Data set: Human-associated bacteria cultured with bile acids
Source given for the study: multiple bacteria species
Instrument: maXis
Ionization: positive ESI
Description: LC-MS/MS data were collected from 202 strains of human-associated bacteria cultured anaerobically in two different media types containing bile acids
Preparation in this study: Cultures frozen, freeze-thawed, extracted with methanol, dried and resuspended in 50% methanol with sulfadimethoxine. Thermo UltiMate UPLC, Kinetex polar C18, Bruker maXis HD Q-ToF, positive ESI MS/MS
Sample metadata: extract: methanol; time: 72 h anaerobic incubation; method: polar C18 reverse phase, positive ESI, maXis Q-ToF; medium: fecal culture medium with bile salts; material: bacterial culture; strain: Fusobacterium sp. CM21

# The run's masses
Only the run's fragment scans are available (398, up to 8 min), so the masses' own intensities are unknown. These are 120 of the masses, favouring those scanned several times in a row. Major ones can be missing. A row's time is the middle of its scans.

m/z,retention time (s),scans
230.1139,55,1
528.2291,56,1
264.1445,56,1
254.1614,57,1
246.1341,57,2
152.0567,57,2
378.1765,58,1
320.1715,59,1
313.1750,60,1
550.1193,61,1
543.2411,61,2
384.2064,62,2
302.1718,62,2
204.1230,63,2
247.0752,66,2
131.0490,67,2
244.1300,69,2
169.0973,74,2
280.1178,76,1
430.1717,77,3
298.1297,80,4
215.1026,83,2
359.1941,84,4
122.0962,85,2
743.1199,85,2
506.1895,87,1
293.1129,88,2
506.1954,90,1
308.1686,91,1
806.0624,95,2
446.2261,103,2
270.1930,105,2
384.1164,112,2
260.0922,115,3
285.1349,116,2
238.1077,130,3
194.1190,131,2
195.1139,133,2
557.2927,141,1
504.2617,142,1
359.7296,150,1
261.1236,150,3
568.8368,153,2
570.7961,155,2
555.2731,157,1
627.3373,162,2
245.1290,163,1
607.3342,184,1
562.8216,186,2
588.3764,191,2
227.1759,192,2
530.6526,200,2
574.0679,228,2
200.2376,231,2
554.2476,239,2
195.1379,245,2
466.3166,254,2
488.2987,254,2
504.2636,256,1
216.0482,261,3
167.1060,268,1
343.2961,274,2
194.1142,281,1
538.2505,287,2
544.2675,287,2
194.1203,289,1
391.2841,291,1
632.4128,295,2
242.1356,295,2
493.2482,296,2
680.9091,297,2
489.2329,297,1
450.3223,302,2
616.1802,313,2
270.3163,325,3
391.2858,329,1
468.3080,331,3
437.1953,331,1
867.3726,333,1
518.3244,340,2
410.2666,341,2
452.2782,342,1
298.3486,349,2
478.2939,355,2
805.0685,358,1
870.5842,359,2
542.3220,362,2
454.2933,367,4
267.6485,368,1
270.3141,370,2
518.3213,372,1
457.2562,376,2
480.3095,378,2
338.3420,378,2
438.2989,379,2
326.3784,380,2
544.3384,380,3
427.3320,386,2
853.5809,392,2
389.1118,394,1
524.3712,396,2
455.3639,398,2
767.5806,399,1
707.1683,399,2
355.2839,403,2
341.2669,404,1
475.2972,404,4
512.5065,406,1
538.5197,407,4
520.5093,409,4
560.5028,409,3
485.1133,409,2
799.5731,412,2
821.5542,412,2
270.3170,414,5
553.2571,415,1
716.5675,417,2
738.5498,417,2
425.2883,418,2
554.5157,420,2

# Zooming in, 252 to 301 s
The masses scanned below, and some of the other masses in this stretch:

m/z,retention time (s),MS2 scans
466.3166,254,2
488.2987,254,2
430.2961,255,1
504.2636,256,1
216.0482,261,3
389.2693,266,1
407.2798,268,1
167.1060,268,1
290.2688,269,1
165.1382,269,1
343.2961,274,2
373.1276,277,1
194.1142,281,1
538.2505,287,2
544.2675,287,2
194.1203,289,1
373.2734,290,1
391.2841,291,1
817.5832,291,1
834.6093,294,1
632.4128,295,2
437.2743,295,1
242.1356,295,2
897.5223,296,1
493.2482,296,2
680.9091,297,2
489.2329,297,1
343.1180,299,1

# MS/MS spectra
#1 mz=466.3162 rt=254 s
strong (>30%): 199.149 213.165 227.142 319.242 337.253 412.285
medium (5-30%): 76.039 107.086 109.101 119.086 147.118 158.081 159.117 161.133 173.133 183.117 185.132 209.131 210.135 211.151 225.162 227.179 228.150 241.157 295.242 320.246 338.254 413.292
Neutral formula C26H43NO6 ([M+H]+); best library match glycocholic acid, SMILES C12CC(O)C3(C)C(C(C)CCC(=O)NCC(=O)O)CCC3C1C(O)CC1CC(O)CCC12C. Compound class: Steroids and steroid derivatives.
Assigned peaks: 107.086 C8H11+ | 119.086 C9H11+ | 147.118 C11H15+ | 158.081 C7H12NO3+ | 159.117 C12H15+ | 161.133 C12H17+ | 173.133 C13H17+ | 183.117 C14H15+ | 185.132 C14H17+ | 227.142 C16H19O+ | 227.179 C17H23+ | 319.242 C24H31+ | 337.253 C24H33O+ | 412.285 C26H38NO3+

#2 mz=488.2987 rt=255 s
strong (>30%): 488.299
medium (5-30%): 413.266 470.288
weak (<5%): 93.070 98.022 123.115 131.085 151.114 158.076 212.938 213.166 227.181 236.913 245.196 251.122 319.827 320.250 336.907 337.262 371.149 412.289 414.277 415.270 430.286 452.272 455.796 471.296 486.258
Comes out with scan 1, and together they fit one molecule, C26H43NO6, as [M+H]+ there and [M+Na]+ here. [M+Na]+ of C26H43NO6; probably glycocholic acid, CC(CCC(=O)NCC(=O)O)C1CCC2C3C(O)CC4CC(O)CCC4(C)C3CC(O)C12C or a near isomer. (p = 0.76). Likely class: Steroids and steroid derivatives.
Assigned peaks: 93.070 C7H9+ | 98.022 C2H5NNaO2+ | 131.085 C10H11+ | 320.250 C24H32+• | 413.266 C24H38NaO4+ | 414.277 C26H38O4+• | 470.288 C26H41NNaO5+ | 471.296 C26H42NNaO5+• | 488.299 C26H43NNaO6+ precursor

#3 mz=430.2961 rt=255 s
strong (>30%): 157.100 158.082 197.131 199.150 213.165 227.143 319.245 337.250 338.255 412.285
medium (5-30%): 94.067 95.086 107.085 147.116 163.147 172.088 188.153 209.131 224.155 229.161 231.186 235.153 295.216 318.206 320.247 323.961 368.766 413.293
Comes out with scan 1, and together they fit one molecule, C26H43NO6, as [M+H]+ there and [M+H-2H2O]+ here. The ion is then C26H40NO4+.

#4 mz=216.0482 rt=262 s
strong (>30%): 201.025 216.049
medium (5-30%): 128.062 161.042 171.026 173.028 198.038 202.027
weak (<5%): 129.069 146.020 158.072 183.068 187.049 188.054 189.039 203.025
Ion formula C12H10NOS+; adduct and structure open. A better scan would help confirm this.

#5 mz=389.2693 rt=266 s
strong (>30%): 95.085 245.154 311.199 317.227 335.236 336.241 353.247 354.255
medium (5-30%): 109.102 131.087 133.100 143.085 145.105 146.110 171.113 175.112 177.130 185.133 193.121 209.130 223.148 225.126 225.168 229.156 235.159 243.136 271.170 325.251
Ion formula C24H37O4+; adduct and structure open. (p = 0.99). Likely class: Steroids and steroid derivatives.
Ranked candidates: 3,12-Diketocholanic acid, CC(CCC(=O)O)C1CCC2C3CCC4CC(=O)CCC4(C)C3CC(=O)C12C as [M+H]+, p=0.07 | 7-Ketodeoxycholic acid, CC(CCC(=O)O)C1CCC2C3C(=O)CC4CC(O)CCC4(C)C3CC(O)C12C as [M+H-H2O]+, p=0.05 | CC(CCC(=O)O)C1CCC2C3C(O)C(O)C4CC(O)CCC4(C)C3CC(O)C12C as [M+H-2H2O]+, p=0.04 | none of these, p=0.84
Assigned peaks: 95.085 C7H11+ | 109.102 C8H13+ | 143.085 C11H11+ | 175.112 C12H15O+ | 185.133 C14H17+ | 193.121 C12H17O2+ | 245.154 C16H21O2+ | 271.170 C18H23O2+ | 311.199 C21H27O2+ | 317.227 C24H29+ | 335.236 C24H31O+ | 353.247 C24H33O2+ | 354.255 C24H34O2+•

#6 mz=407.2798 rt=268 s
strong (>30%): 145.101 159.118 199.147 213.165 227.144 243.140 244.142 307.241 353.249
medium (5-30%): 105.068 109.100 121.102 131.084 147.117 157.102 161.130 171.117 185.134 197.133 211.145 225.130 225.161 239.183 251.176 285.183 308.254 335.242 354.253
Ion formula C24H39O5+; adduct and structure open. A better scan would help confirm this.

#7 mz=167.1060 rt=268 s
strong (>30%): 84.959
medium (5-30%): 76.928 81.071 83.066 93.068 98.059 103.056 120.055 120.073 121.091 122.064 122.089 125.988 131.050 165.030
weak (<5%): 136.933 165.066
Best ion formula, uncertain: C10H15O2+. A better scan would help confirm this. Much of the strong signal is not assigned to this ion.

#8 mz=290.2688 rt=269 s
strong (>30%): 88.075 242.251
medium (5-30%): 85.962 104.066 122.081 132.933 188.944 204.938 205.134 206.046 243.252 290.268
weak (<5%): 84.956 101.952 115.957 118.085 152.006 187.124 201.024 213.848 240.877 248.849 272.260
Ion formula C16H36NO3+; adduct and structure open. A better scan would help confirm this. Much of the strong signal is not assigned to this ion.

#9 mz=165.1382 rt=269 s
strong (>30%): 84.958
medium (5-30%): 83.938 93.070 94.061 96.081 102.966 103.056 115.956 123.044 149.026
Fragments with one fitting formula: 96.081 C6H10N+, 93.070 C7H9+.

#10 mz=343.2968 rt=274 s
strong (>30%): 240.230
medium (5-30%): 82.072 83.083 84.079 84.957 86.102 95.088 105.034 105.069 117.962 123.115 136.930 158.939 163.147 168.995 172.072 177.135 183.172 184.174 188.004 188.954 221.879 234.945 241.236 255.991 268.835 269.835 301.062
Best ion formula, uncertain: C19H39N2O3+. A better scan would help confirm this.

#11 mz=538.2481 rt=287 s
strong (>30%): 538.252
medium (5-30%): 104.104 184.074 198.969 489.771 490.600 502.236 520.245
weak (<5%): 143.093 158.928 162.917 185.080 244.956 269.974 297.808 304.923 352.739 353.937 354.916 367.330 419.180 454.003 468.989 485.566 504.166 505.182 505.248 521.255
Fragments with one fitting formula: 143.093 C5H11N4O+.

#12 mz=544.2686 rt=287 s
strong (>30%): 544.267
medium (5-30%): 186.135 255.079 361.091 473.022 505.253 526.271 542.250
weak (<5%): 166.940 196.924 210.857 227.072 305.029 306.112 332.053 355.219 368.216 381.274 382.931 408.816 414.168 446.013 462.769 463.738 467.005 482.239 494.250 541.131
Best ion formula, uncertain: C31H39NNaO6+. A better scan would help confirm this.

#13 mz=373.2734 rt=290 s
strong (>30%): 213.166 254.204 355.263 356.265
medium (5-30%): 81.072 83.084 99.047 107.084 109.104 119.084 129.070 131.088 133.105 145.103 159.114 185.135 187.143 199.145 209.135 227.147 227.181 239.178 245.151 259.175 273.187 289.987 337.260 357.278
Ion formula C24H37O3+; adduct and structure open. Much of the strong signal is not assigned to this ion.

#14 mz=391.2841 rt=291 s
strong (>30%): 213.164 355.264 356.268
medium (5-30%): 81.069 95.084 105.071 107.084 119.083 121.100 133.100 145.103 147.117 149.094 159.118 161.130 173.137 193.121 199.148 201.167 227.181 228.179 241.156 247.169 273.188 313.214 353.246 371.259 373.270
Ion formula C24H39O4+; adduct and structure open. A better scan would help confirm this.

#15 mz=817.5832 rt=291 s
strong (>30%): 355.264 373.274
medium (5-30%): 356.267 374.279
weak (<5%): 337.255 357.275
Ion formula C48H81O10+; adduct and structure open. (p = 1.00). Likely class: Steroids and steroid derivatives.
Assigned peaks: 355.264 C24H35O2+ | 373.274 C24H37O3+

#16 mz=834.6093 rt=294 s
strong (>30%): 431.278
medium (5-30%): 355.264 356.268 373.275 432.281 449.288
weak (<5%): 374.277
Best ion formula, uncertain: C48H84NO10+. (p = 0.61).
Assigned peaks: 355.264 C24H35O2+ | 373.275 C24H37O3+ | 431.278 C26H39O5+ | 449.288 C26H41O6+

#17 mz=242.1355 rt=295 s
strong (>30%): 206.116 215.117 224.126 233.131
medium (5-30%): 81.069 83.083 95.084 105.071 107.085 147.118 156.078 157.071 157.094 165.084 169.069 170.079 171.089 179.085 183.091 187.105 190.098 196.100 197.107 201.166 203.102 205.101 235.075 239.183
No annotation.

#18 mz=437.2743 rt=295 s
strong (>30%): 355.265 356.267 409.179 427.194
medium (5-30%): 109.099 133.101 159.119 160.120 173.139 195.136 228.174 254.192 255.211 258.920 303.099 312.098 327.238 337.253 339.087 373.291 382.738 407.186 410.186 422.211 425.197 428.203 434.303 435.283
Best ion formula, uncertain: C25H41O4S+. A better scan would help confirm this. Much of the strong signal is not assigned to this ion.

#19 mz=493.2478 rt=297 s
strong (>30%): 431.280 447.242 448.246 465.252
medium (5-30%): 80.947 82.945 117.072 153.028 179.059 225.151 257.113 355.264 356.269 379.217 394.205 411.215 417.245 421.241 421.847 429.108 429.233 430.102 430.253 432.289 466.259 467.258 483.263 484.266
Losses from the precursor: CO to 465.252, CH2O2 to 447.242.

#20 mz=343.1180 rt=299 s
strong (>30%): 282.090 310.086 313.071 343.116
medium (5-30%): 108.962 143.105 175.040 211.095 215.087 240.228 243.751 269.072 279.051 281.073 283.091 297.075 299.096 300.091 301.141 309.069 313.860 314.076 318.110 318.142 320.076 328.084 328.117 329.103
Likely formula C19H18O6 ([M+H]+, ion C19H19O6+).

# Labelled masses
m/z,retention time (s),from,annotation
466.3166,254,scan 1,"putatively glycocholic acid, C26H43NO6 [M+H]+"
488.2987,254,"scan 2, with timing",probably [M+Na]+ of the molecule that gives 466.3166 (putatively glycocholic acid)
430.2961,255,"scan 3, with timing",probably [M+H-2H2O]+ of the molecule that gives 466.3166 (putatively glycocholic acid)
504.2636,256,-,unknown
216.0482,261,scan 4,probably C12H10NOS+
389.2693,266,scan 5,C24H37O4+
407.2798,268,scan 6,probably C24H39O5+
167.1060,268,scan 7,tentatively C10H15O2+ (the spectrum may be mixed)
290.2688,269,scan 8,probably C16H36NO3+ (the spectrum may be mixed)
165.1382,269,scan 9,unknown
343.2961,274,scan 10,tentatively C19H39N2O3+
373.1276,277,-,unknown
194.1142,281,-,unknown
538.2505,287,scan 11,unknown
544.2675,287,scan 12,tentatively C31H39NNaO6+
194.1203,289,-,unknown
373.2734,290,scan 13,probably C24H37O3+ (the spectrum may be mixed)
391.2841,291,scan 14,probably C24H39O4+
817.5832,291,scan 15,C48H81O10+
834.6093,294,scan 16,tentatively C48H84NO10+
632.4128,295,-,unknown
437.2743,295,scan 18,tentatively C25H41O4S+ (the spectrum may be mixed)
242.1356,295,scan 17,unknown
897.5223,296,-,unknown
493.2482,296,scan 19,unknown
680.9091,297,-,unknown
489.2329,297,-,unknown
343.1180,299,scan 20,probably C19H18O6 [M+H]+

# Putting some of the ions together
- At 254 s, 3 masses probably come from one molecule, putatively glycocholic acid (C26H43NO6): 466.3166 [M+H]+, 488.2987 [M+Na]+ and 430.2961 [M+H-2H2O]+.